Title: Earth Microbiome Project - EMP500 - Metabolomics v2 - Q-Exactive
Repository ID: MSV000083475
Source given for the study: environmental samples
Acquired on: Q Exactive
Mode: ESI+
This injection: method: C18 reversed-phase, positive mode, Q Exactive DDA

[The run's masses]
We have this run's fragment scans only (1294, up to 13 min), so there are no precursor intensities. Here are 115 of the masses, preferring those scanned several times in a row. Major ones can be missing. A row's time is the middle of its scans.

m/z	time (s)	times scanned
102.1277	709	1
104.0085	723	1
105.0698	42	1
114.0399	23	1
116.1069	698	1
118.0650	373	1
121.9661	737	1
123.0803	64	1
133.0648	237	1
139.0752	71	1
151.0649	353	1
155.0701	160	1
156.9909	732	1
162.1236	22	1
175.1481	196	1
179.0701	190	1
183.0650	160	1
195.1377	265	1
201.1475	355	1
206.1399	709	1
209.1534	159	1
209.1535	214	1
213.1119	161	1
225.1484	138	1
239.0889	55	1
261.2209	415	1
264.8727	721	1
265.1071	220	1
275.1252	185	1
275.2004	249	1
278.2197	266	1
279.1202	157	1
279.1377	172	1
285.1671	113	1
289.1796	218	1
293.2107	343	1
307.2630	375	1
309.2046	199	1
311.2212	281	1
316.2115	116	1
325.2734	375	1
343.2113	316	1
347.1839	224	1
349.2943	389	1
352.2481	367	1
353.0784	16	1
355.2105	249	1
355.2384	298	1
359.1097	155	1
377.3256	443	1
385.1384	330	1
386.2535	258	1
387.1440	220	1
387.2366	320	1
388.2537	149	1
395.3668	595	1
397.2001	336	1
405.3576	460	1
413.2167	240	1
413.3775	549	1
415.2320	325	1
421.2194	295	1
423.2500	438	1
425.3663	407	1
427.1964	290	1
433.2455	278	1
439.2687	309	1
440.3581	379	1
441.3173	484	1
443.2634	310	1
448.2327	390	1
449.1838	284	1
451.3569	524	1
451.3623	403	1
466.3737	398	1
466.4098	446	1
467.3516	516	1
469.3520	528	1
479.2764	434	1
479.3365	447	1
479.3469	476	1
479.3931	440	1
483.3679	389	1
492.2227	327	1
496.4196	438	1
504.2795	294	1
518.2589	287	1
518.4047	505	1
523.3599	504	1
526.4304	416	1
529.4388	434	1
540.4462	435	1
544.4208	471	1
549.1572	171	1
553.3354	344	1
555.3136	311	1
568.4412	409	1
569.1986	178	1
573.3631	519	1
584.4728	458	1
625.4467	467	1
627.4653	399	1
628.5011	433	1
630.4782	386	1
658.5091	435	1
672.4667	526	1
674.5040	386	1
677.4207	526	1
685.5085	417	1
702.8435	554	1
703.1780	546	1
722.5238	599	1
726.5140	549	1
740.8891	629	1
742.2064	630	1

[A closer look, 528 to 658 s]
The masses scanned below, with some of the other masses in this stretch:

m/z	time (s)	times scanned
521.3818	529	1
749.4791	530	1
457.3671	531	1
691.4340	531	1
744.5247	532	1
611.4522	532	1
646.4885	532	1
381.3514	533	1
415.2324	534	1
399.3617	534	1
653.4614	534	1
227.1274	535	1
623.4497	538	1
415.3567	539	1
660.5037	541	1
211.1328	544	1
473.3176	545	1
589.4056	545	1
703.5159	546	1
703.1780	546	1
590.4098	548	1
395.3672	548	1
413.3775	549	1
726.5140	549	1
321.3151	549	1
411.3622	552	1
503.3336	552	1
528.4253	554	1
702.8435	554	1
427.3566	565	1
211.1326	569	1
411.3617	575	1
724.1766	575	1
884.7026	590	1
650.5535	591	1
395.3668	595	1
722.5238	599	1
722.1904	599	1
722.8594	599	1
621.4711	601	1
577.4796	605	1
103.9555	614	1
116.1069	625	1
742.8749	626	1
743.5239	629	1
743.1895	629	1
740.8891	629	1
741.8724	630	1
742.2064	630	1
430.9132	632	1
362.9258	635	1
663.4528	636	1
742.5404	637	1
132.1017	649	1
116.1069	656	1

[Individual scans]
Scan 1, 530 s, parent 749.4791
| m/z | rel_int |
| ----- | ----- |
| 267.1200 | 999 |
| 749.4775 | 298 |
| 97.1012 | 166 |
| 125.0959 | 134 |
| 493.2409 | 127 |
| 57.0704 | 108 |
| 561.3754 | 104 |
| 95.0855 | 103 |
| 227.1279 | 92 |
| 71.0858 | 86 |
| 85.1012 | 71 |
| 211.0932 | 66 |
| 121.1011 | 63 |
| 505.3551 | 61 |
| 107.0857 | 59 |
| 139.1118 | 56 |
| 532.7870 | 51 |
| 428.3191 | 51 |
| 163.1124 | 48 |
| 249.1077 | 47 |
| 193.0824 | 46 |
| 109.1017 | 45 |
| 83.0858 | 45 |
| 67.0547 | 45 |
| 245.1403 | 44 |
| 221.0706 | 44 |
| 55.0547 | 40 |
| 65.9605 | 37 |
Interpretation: Tentative composition C40H70NaO11+.
Fragment ions: 749.4775: C40H70NaO11+ (precursor); 561.3754: C31H54NaO7+; 493.2409: C24H38NaO9+; 267.1200: C12H20NaO5+; 227.1279: C12H19O4+; 211.0932: C9H16NaO4+; 193.0824: C9H14NaO3+; 163.1124: C11H15O+; 139.1118: C9H15O+; 125.0959: C8H13O+; 121.1011: C9H13+; 109.1017: C8H13+; 107.0857: C8H11+; 97.1012: C7H13+; 95.0855: C7H11+; 85.1012: C6H13+; 83.0858: C6H11+; 71.0858: C5H11+; 67.0547: C5H7+; 57.0704: C4H9+

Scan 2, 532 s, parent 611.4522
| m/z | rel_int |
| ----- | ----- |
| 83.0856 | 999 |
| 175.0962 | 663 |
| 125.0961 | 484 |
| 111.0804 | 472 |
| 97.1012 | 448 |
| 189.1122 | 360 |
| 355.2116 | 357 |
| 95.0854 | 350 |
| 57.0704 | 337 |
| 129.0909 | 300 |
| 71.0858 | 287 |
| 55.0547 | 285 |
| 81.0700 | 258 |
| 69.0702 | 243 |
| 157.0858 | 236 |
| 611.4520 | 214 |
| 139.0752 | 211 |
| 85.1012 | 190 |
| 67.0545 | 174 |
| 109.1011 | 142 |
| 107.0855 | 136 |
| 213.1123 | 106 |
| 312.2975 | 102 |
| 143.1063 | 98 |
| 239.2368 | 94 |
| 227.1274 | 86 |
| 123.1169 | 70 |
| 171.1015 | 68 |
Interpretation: Tentative composition C35H63O8+. This ion alone may not settle the call. Estimated probability 0.72.
Fragment ions: 611.4520: C35H63O8+ (precursor); 355.2116: C19H31O6+; 239.2368: C16H31O+; 227.1274: C12H19O4+; 213.1123: C11H17O4+; 189.1122: C9H17O4+; 175.0962: C8H15O4+; 171.1015: C9H15O3+; 157.0858: C8H13O3+; 143.1063: C8H15O2+; 139.0752: C8H11O2+; 129.0909: C7H13O2+; 125.0961: C8H13O+; 123.1169: C9H15+; 111.0804: C7H11O+; 109.1011: C8H13+; 107.0855: C8H11+; 97.1012: C7H13+; 95.0854: C7H11+; 85.1012: C6H13+; 83.0856: C6H11+; 81.0700: C6H9+; 71.0858: C5H11+; 69.0702: C5H9+; 67.0545: C5H7+; 57.0704: C4H9+; 55.0547: C4H7+

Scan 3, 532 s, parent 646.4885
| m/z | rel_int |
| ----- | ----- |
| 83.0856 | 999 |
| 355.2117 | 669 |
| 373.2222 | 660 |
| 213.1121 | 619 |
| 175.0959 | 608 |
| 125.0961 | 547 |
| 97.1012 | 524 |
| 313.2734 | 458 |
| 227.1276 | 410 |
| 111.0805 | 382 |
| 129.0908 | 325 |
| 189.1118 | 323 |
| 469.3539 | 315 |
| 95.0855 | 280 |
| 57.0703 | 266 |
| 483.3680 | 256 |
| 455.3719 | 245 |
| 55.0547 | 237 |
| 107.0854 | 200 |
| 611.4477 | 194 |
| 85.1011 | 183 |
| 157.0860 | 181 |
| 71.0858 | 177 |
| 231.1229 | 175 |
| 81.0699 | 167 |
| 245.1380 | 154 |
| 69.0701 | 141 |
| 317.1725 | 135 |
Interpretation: Tentative composition C35H68NO9+.
Fragment ions: 483.3680: C28H51O6+; 455.3719: C27H51O5+; 373.2222: C19H33O7+; 355.2117: C19H31O6+; 313.2734: C19H37O3+; 245.1380: C12H21O5+; 231.1229: C11H19O5+; 227.1276: C12H19O4+; 213.1121: C11H17O4+; 189.1118: C9H17O4+; 175.0959: C8H15O4+; 157.0860: C8H13O3+; 129.0908: C7H13O2+; 125.0961: C8H13O+; 111.0805: C7H11O+; 107.0854: C8H11+; 97.1012: C7H13+; 95.0855: C7H11+; 85.1011: C6H13+; 83.0856: C6H11+; 81.0699: C6H9+; 71.0858: C5H11+; 69.0701: C5H9+; 57.0703: C4H9+; 55.0547: C4H7+

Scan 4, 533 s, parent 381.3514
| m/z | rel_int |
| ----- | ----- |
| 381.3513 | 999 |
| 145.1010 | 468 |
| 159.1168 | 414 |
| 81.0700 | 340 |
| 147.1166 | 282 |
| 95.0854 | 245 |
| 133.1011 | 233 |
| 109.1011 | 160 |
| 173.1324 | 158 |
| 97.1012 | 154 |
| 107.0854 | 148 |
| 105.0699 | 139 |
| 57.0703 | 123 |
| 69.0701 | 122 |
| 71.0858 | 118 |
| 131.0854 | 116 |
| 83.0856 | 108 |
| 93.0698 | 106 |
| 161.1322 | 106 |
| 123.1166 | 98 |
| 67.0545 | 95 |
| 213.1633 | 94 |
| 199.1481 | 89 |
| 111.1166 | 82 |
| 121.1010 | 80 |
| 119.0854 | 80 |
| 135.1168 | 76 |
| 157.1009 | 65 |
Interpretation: Ion formula C28H45+; adduct and structure open. Estimated probability 0.97. Class: Steroids and steroid derivatives.
Fragment ions: 381.3513: C28H45+ (precursor); 213.1633: C16H21+; 199.1481: C15H19+; 173.1324: C13H17+; 161.1322: C12H17+; 159.1168: C12H15+; 157.1009: C12H13+; 147.1166: C11H15+; 145.1010: C11H13+; 135.1168: C10H15+; 133.1011: C10H13+; 131.0854: C10H11+; 123.1166: C9H15+; 121.1010: C9H13+; 119.0854: C9H11+; 111.1166: C8H15+; 109.1011: C8H13+; 107.0854: C8H11+; 105.0699: C8H9+; 97.1012: C7H13+; 95.0854: C7H11+; 93.0698: C7H9+; 83.0856: C6H11+; 81.0700: C6H9+; 71.0858: C5H11+; 69.0701: C5H9+; 67.0545: C5H7+; 57.0703: C4H9+

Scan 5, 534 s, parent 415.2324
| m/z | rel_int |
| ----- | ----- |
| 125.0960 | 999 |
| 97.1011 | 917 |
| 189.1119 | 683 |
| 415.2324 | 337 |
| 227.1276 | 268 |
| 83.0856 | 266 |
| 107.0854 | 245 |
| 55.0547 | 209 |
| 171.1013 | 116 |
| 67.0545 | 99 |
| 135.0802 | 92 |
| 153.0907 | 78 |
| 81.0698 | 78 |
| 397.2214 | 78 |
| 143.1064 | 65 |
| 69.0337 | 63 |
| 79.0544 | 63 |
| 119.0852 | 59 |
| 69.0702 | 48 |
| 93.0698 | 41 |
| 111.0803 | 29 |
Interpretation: Ion formula C21H35O8+; adduct and structure open. Estimated probability 0.94.
Fragment ions: 415.2324: C21H35O8+ (precursor); 397.2214: C21H33O7+ (H2O lost); 227.1276: C12H19O4+; 189.1119: C9H17O4+; 171.1013: C9H15O3+; 153.0907: C9H13O2+; 143.1064: C8H15O2+; 135.0802: C9H11O+; 125.0960: C8H13O+; 119.0852: C9H11+; 107.0854: C8H11+; 97.1011: C7H13+; 93.0698: C7H9+; 83.0856: C6H11+; 81.0698: C6H9+; 79.0544: C6H7+; 69.0702: C5H9+; 69.0337: C4H5O+; 67.0545: C5H7+; 55.0547: C4H7+

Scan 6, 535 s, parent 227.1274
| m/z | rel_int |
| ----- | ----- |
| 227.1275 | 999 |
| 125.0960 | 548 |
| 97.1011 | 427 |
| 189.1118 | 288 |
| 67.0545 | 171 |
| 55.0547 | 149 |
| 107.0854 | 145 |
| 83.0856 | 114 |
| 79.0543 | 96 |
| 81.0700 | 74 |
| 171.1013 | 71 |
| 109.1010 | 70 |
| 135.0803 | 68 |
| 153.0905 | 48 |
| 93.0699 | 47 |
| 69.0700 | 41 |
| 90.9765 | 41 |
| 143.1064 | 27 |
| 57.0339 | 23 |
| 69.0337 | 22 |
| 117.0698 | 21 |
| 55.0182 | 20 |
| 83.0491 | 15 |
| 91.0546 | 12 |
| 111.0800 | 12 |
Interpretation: Ion formula C12H19O4+; adduct and structure open. Possibly formed in the source. Estimated probability 1.00.
Fragment ions: 227.1275: C12H19O4+ (precursor); 189.1118: C9H17O4+ (C3H2 lost); 171.1013: C9H15O3+ (C3H4O lost); 153.0905: C9H13O2+ (C3H6O2 lost); 143.1064: C8H15O2+ (C4H4O2 lost); 135.0803: C9H11O+ (C3H8O3 lost); 125.0960: C8H13O+; 109.1010: C8H13+; 107.0854: C8H11+; 97.1011: C7H13+; 93.0699: C7H9+; 83.0856: C6H11+; 81.0700: C6H9+; 79.0543: C6H7+; 69.0700: C5H9+; 69.0337: C4H5O+; 67.0545: C5H7+; 57.0339: C3H5O+; 55.0547: C4H7+

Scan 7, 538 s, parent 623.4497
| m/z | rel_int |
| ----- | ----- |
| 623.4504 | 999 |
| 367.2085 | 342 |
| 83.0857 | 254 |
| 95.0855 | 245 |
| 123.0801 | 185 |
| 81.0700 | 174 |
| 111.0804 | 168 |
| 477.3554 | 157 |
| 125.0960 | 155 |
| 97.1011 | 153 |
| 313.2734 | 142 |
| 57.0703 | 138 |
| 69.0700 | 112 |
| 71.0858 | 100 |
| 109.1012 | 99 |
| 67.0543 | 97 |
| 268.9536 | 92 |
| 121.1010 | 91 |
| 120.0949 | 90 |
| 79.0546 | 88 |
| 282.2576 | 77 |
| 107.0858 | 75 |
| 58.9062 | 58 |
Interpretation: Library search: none. Formula: undetermined. Fragments with one fitting formula: 125.0960 C8H13O+, 123.0801 C8H11O+, 121.1010 C9H13+, 111.0804 C7H11O+, 109.1012 C8H13+, 107.0858 C8H11+, 97.1011 C7H13+, 95.0855 C7H11+, 83.0857 C6H11+, 81.0700 C6H9+, 79.0546 C6H7+, 71.0858 C5H11+, 69.0700 C5H9+, 67.0543 C5H7+, 57.0703 C4H9+.

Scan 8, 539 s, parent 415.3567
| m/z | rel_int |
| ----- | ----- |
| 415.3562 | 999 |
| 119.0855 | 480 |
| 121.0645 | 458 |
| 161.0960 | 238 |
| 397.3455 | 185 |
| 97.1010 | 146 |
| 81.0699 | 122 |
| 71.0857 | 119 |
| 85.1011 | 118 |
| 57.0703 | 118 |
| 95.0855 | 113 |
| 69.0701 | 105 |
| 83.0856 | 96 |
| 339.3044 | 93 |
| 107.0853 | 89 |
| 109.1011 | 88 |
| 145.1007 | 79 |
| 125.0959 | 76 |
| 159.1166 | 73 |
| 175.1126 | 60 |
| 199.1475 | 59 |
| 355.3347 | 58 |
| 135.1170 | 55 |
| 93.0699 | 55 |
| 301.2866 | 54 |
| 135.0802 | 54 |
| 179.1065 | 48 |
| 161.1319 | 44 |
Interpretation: Ion formula C28H47O2+; adduct and structure open. Estimated probability 1.00.
Fragment ions: 415.3562: C28H47O2+ (precursor); 397.3455: C28H45O+ (H2O lost); 355.3347: C26H43+ (C2H4O2 lost); 339.3044: C25H39+ (C3H8O2 lost); 199.1475: C15H19+; 179.1065: C11H15O2+; 161.1319: C12H17+; 161.0960: C11H13O+; 159.1166: C12H15+; 145.1007: C11H13+; 135.1170: C10H15+; 135.0802: C9H11O+; 125.0959: C8H13O+; 121.0645: C8H9O+; 119.0855: C9H11+; 109.1011: C8H13+; 107.0853: C8H11+; 97.1010: C7H13+; 95.0855: C7H11+; 93.0699: C7H9+; 85.1011: C6H13+; 83.0856: C6H11+; 81.0699: C6H9+; 71.0857: C5H11+; 69.0701: C5H9+; 57.0703: C4H9+

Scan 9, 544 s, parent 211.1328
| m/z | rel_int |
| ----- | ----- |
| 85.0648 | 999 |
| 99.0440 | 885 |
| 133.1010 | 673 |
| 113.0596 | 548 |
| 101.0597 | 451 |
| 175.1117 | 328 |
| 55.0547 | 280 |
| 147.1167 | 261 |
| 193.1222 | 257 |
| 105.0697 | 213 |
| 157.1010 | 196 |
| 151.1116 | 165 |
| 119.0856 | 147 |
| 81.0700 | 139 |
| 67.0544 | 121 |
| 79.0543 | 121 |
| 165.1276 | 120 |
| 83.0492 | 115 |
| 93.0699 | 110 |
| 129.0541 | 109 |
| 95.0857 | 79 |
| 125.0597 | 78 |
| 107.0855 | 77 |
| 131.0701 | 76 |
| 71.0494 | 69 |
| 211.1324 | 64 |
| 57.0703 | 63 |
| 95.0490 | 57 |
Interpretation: Ion formula C12H19O3+; adduct and structure open. Estimated probability 1.00.
Fragment ions: 211.1324: C12H19O3+ (precursor); 193.1222: C12H17O2+ (H2O lost); 175.1117: C12H15O+ (2 H2O lost); 165.1276: C11H17O+ (CH2O2 lost); 157.1010: C12H13+ (3 H2O lost); 151.1116: C10H15O+ (C2H4O2 lost); 147.1167: C11H15+ (CH2O2 + H2O lost); 133.1010: C10H13+ (C2H6O3 lost); 131.0701: C6H11O3+ (C6H8 lost); 129.0541: C6H9O3+ (C6H10 lost); 125.0597: C7H9O2+ (C5H10O lost); 119.0856: C9H11+ (C3H8O3 lost); 113.0596: C6H9O2+ (C6H10O lost); 107.0855: C8H11+; 105.0697: C8H9+; 101.0597: C5H9O2+; 99.0440: C5H7O2+; 95.0857: C7H11+; 95.0490: C6H7O+; 93.0699: C7H9+; 85.0648: C5H9O+; 83.0492: C5H7O+; 81.0700: C6H9+; 79.0543: C6H7+; 71.0494: C4H7O+; 67.0544: C5H7+; 57.0703: C4H9+; 55.0547: C4H7+

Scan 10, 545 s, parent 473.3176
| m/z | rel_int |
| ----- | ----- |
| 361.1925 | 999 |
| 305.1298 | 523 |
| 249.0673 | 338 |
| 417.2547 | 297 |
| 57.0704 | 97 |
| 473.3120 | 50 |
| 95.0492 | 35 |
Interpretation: C29H46O3P+; most likely C29H45O3P as [M+H]+. No structure assigned. Estimated probability 0.93.
Fragment ions: 473.3120: C29H46O3P+ (precursor); 417.2547: C25H38O3P+ (C4H8 lost); 361.1925: C21H30O3P+; 305.1298: C17H22O3P+; 249.0673: C13H14O3P+; 57.0704: C4H9+
Candidates for C29H45O3P [M+H]+, with the chance of each: 25% CC(C)(C)c1ccc(OP(C)(=O)Oc2ccc(C(C)(C)C)cc2C(C)(C)C)c(C(C)(C)C)c1; 14% bis(2,4-ditert-butylphenyl) methyl phosphite, COP(Oc1ccc(C(C)(C)C)cc1C(C)(C)C)Oc1ccc(C(C)(C)C)cc1C(C)(C)C; 11% Cc1cc(C(C)(C)C)c(OP(O)Oc2ccc(C(C)(C)C)cc2C(C)(C)C)c(C(C)(C)C)c1; 50% not listed

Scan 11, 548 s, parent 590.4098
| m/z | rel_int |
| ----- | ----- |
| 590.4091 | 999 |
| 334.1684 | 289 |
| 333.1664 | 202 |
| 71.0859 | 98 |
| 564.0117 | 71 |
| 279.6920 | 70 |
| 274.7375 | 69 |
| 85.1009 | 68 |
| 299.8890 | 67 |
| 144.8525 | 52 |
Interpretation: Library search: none. Formula: undetermined. Fragments with one fitting formula: 85.1009 C6H13+, 71.0859 C5H11+.

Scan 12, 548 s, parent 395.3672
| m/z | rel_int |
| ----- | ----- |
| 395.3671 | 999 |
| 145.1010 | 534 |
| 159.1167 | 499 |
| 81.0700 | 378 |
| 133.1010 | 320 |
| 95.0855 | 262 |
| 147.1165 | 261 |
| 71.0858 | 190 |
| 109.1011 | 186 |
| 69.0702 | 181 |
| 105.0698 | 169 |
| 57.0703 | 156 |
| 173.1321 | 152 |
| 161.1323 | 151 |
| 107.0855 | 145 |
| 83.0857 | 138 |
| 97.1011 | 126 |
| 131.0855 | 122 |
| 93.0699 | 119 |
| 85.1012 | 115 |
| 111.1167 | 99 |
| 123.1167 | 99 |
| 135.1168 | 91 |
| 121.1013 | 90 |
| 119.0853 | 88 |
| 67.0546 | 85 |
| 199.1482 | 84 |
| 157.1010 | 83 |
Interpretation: Ion formula C29H47+; adduct and structure open. Estimated probability 0.99. Class: Steroids and steroid derivatives.
Fragment ions: 395.3671: C29H47+ (precursor); 199.1482: C15H19+; 173.1321: C13H17+; 161.1323: C12H17+; 159.1167: C12H15+; 157.1010: C12H13+; 147.1165: C11H15+; 145.1010: C11H13+; 135.1168: C10H15+; 133.1010: C10H13+; 131.0855: C10H11+; 123.1167: C9H15+; 121.1013: C9H13+; 119.0853: C9H11+; 111.1167: C8H15+; 109.1011: C8H13+; 107.0855: C8H11+; 105.0698: C8H9+; 97.1011: C7H13+; 95.0855: C7H11+; 93.0699: C7H9+; 85.1012: C6H13+; 83.0857: C6H11+; 81.0700: C6H9+; 71.0858: C5H11+; 69.0702: C5H9+; 67.0546: C5H7+; 57.0703: C4H9+

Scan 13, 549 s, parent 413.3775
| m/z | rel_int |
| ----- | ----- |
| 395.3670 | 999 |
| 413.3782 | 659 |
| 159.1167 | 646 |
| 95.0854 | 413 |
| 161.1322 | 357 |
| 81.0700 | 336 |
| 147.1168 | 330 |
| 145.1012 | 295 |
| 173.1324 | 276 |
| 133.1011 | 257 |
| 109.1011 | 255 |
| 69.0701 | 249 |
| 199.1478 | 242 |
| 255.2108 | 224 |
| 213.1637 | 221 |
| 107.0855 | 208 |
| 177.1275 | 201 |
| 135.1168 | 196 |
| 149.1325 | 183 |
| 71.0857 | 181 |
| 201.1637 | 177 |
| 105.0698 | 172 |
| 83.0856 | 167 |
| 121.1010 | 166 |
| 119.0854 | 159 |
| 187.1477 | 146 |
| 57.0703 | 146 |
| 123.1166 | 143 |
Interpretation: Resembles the [M+H-H2O]+ spectrum of 7alpha-Hydroxycholesterol (CC(C)CCCC(C)C1CCC2C3C(O)C=C4CC(O)CCC4(C)C3CCC12C, m/z 385.3465); the precursor differs by +C2H4. That gives C29H49O+.
Fragment ions: 413.3782: C29H49O+ (precursor); 395.3670: C29H47+ (H2O lost); 255.2108: C19H27+; 213.1637: C16H21+; 201.1637: C15H21+; 199.1478: C15H19+; 187.1477: C14H19+; 177.1275: C12H17O+; 173.1324: C13H17+; 161.1322: C12H17+; 159.1167: C12H15+; 149.1325: C11H17+; 147.1168: C11H15+; 145.1012: C11H13+; 135.1168: C10H15+; 133.1011: C10H13+; 123.1166: C9H15+; 121.1010: C9H13+; 119.0854: C9H11+; 109.1011: C8H13+; 107.0855: C8H11+; 105.0698: C8H9+; 95.0854: C7H11+; 83.0856: C6H11+; 81.0700: C6H9+; 71.0857: C5H11+; 69.0701: C5H9+; 57.0703: C4H9+

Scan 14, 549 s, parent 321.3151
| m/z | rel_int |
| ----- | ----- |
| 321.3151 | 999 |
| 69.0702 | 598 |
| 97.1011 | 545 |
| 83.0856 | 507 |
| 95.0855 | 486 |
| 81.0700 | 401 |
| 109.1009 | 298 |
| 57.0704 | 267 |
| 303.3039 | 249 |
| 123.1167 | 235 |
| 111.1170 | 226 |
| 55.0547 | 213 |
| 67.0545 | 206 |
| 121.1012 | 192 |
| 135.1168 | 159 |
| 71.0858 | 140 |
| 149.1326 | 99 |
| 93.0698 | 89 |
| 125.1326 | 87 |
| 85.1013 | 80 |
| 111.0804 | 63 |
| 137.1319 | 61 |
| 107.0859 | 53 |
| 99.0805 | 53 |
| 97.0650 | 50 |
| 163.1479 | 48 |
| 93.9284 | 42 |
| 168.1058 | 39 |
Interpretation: Ion formula C22H41O+; adduct and structure open. Estimated probability 1.00. Class: Fatty Acyls.
Fragment ions: 321.3151: C22H41O+ (precursor); 303.3039: C22H39+ (H2O lost); 163.1479: C12H19+; 149.1326: C11H17+; 137.1319: C10H17+; 135.1168: C10H15+; 125.1326: C9H17+; 123.1167: C9H15+; 121.1012: C9H13+; 111.1170: C8H15+; 111.0804: C7H11O+; 109.1009: C8H13+; 107.0859: C8H11+; 99.0805: C6H11O+; 97.1011: C7H13+; 97.0650: C6H9O+; 95.0855: C7H11+; 93.0698: C7H9+; 85.1013: C6H13+; 83.0856: C6H11+; 81.0700: C6H9+; 71.0858: C5H11+; 69.0702: C5H9+; 67.0545: C5H7+; 57.0704: C4H9+; 55.0547: C4H7+

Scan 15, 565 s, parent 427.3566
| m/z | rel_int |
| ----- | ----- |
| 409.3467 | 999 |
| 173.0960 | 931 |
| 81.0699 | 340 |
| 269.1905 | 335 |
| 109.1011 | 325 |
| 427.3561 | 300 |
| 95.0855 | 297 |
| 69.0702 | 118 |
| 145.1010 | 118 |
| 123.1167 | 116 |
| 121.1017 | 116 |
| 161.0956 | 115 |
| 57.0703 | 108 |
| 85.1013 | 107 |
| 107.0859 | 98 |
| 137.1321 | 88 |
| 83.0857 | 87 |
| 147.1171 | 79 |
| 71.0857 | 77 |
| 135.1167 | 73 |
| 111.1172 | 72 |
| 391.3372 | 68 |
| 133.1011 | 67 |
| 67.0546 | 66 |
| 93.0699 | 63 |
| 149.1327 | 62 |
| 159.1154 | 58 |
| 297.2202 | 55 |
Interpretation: C29H47O2+; most likely C29H46O2 as [M+H]+. No structure assigned. Estimated probability 0.84. Class: Steroids and steroid derivatives.
Fragment ions: 427.3561: C29H47O2+ (precursor); 409.3467: C29H45O+ (H2O lost); 297.2202: C21H29O+; 269.1905: C19H25O+; 173.0960: C12H13O+; 161.0956: C11H13O+; 149.1327: C11H17+; 147.1171: C11H15+; 145.1010: C11H13+; 137.1321: C10H17+; 135.1167: C10H15+; 133.1011: C10H13+; 123.1167: C9H15+; 121.1017: C9H13+; 111.1172: C8H15+; 109.1011: C8H13+; 107.0859: C8H11+; 95.0855: C7H11+; 93.0699: C7H9+; 85.1013: C6H13+; 83.0857: C6H11+; 81.0699: C6H9+; 71.0857: C5H11+; 69.0702: C5H9+; 67.0546: C5H7+; 57.0703: C4H9+

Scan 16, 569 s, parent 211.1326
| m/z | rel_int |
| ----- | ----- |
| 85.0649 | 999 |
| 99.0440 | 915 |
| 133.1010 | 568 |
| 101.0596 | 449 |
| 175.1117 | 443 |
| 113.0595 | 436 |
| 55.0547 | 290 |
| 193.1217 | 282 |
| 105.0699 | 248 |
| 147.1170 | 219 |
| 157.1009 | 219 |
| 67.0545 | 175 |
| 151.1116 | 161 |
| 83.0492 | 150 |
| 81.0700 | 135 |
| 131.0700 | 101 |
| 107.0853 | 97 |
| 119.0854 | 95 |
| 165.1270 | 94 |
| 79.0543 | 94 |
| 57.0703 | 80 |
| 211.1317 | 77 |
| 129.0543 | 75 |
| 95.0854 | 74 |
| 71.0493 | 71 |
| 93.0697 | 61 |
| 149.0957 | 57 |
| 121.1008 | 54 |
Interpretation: Ion formula C12H19O3+; adduct and structure open. Estimated probability 1.00.
Fragment ions: 211.1317: C12H19O3+ (precursor); 193.1217: C12H17O2+ (H2O lost); 175.1117: C12H15O+ (2 H2O lost); 165.1270: C11H17O+ (CH2O2 lost); 157.1009: C12H13+ (3 H2O lost); 151.1116: C10H15O+ (C2H4O2 lost); 149.0957: C10H13O+ (C2H6O2 lost); 147.1170: C11H15+ (CH2O2 + H2O lost); 133.1010: C10H13+ (C2H6O3 lost); 131.0700: C6H11O3+ (C6H8 lost); 129.0543: C6H9O3+ (C6H10 lost); 121.1008: C9H13+ (C3H6O3 lost); 119.0854: C9H11+ (C3H8O3 lost); 113.0595: C6H9O2+ (C6H10O lost); 107.0853: C8H11+; 105.0699: C8H9+; 101.0596: C5H9O2+; 99.0440: C5H7O2+; 95.0854: C7H11+; 93.0697: C7H9+; 85.0649: C5H9O+; 83.0492: C5H7O+; 81.0700: C6H9+; 79.0543: C6H7+; 71.0493: C4H7O+; 67.0545: C5H7+; 57.0703: C4H9+; 55.0547: C4H7+

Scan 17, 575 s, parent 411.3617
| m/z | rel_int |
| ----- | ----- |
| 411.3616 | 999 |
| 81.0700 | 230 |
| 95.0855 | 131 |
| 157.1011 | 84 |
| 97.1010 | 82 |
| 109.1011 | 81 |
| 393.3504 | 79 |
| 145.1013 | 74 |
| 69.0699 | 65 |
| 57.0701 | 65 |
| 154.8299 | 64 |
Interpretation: Ion formula C29H47O+; adduct and structure open. Estimated probability 1.00. Class: Steroids and steroid derivatives.
Fragment ions: 411.3616: C29H47O+ (precursor); 393.3504: C29H45+ (H2O lost); 157.1011: C12H13+; 145.1013: C11H13+; 109.1011: C8H13+; 97.1010: C7H13+; 95.0855: C7H11+; 81.0700: C6H9+; 69.0699: C5H9+; 57.0701: C4H9+

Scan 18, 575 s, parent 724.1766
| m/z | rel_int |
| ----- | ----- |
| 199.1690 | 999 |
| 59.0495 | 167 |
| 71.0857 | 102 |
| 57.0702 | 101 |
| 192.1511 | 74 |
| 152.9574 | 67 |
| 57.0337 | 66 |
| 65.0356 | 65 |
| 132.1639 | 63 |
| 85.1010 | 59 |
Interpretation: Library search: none. Ranked ion formulas (unconfirmed): C24H38NO24+ 0.53. Assuming C24H38NO24+: peaks explained: 199.1690 C12H23O2+, 85.1010 C6H13+, 71.0857 C5H11+, 59.0495 C3H7O+, 57.0702 C4H9+, 57.0337 C3H5O+.

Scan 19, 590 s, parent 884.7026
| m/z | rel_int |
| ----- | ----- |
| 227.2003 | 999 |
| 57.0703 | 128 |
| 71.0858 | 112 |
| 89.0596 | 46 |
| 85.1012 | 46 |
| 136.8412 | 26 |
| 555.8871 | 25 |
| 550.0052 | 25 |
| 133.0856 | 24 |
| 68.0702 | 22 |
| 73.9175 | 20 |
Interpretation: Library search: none. Formula: undetermined. Fragments with one fitting formula: 71.0858 C5H11+, 57.0703 C4H9+.

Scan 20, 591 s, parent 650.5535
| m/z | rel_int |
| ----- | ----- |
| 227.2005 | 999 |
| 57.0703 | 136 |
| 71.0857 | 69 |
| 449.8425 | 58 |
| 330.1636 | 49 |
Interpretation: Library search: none. Ranked ion formulas (unconfirmed): C40H76NO3S+ 0.25. Fragments with one fitting formula: 71.0857 C5H11+, 57.0703 C4H9+.

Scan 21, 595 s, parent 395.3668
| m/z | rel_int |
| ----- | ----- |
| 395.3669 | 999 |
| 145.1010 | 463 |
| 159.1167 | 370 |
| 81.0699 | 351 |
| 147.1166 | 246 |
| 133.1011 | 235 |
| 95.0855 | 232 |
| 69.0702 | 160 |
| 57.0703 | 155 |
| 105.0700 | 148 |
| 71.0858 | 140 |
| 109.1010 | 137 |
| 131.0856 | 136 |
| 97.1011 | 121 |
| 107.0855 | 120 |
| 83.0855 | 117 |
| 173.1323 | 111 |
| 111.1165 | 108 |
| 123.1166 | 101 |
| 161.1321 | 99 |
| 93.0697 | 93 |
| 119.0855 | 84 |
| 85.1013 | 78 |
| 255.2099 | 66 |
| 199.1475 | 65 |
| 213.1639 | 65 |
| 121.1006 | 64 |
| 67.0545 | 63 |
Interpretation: Ion formula C29H47+; adduct and structure open. Estimated probability 0.99. Class: Steroids and steroid derivatives.
Fragment ions: 395.3669: C29H47+ (precursor); 255.2099: C19H27+; 213.1639: C16H21+; 199.1475: C15H19+; 173.1323: C13H17+; 161.1321: C12H17+; 159.1167: C12H15+; 147.1166: C11H15+; 145.1010: C11H13+; 133.1011: C10H13+; 131.0856: C10H11+; 123.1166: C9H15+; 121.1006: C9H13+; 119.0855: C9H11+; 111.1165: C8H15+; 109.1010: C8H13+; 107.0855: C8H11+; 105.0700: C8H9+; 97.1011: C7H13+; 95.0855: C7H11+; 93.0697: C7H9+; 85.1013: C6H13+; 83.0855: C6H11+; 81.0699: C6H9+; 71.0858: C5H11+; 69.0702: C5H9+; 67.0545: C5H7+; 57.0703: C4H9+

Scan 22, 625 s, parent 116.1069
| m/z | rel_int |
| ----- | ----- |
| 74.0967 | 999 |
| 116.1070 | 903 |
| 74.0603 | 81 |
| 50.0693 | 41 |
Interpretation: Ion formula C6H14NO+; adduct and structure open. Estimated probability 0.99. Class: Carboxylic acids and derivatives.
Fragment ions: 116.1070: C6H14NO+ (precursor); 74.0967: C4H12N+ (C2H2O lost); 74.0603: C3H8NO+ (C3H6 lost)

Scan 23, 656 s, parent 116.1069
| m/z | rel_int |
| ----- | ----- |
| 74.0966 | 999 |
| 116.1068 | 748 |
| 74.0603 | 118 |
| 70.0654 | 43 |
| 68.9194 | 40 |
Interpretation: Ion formula C6H14NO+; adduct and structure open. Estimated probability 1.00.
Fragment ions: 116.1068: C6H14NO+ (precursor); 74.0966: C4H12N+ (C2H2O lost); 74.0603: C3H8NO+ (C3H6 lost); 70.0654: C4H8N+ (C2H6O lost)

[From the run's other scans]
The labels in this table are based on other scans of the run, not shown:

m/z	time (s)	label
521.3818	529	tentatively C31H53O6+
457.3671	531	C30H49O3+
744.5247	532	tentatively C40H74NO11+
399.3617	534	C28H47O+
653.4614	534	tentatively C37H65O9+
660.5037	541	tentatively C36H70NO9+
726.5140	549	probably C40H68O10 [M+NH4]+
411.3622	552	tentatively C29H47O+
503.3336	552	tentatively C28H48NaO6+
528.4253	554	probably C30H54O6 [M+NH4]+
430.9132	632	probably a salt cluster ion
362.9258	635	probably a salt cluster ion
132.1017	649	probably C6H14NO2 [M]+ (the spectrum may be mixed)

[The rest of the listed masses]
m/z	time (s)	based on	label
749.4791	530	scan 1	tentatively C40H70NaO11+
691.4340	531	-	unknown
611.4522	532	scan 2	tentatively C35H63O8+
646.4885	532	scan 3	tentatively C35H68NO9+
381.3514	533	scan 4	C28H45+
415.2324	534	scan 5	C21H35O8+
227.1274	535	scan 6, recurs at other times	C12H19O4+ (perhaps background, or a peak's tail)
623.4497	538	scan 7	unknown
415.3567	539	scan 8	C28H47O2+
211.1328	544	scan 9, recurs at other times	C12H19O3+ (perhaps background, or a peak's tail)
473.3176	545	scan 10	probably C29H45O3P [M+H]+
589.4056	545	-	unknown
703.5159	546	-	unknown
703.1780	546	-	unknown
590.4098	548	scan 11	unknown
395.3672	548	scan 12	C29H47+
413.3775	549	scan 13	C29H49O+
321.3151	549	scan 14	C22H41O+
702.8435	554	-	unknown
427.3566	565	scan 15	probably C29H46O2 [M+H]+
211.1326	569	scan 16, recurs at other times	C12H19O3+ (perhaps background, or a peak's tail)
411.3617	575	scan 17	C29H47O+
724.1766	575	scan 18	unknown
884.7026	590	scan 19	unknown
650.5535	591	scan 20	unknown
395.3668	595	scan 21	C29H47+
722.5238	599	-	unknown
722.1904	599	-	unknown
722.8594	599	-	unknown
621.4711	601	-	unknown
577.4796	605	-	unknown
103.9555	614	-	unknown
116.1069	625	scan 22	C6H14NO+
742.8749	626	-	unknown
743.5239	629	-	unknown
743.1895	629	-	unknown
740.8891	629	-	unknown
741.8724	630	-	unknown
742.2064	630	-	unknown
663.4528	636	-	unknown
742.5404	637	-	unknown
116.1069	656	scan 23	C6H14NO+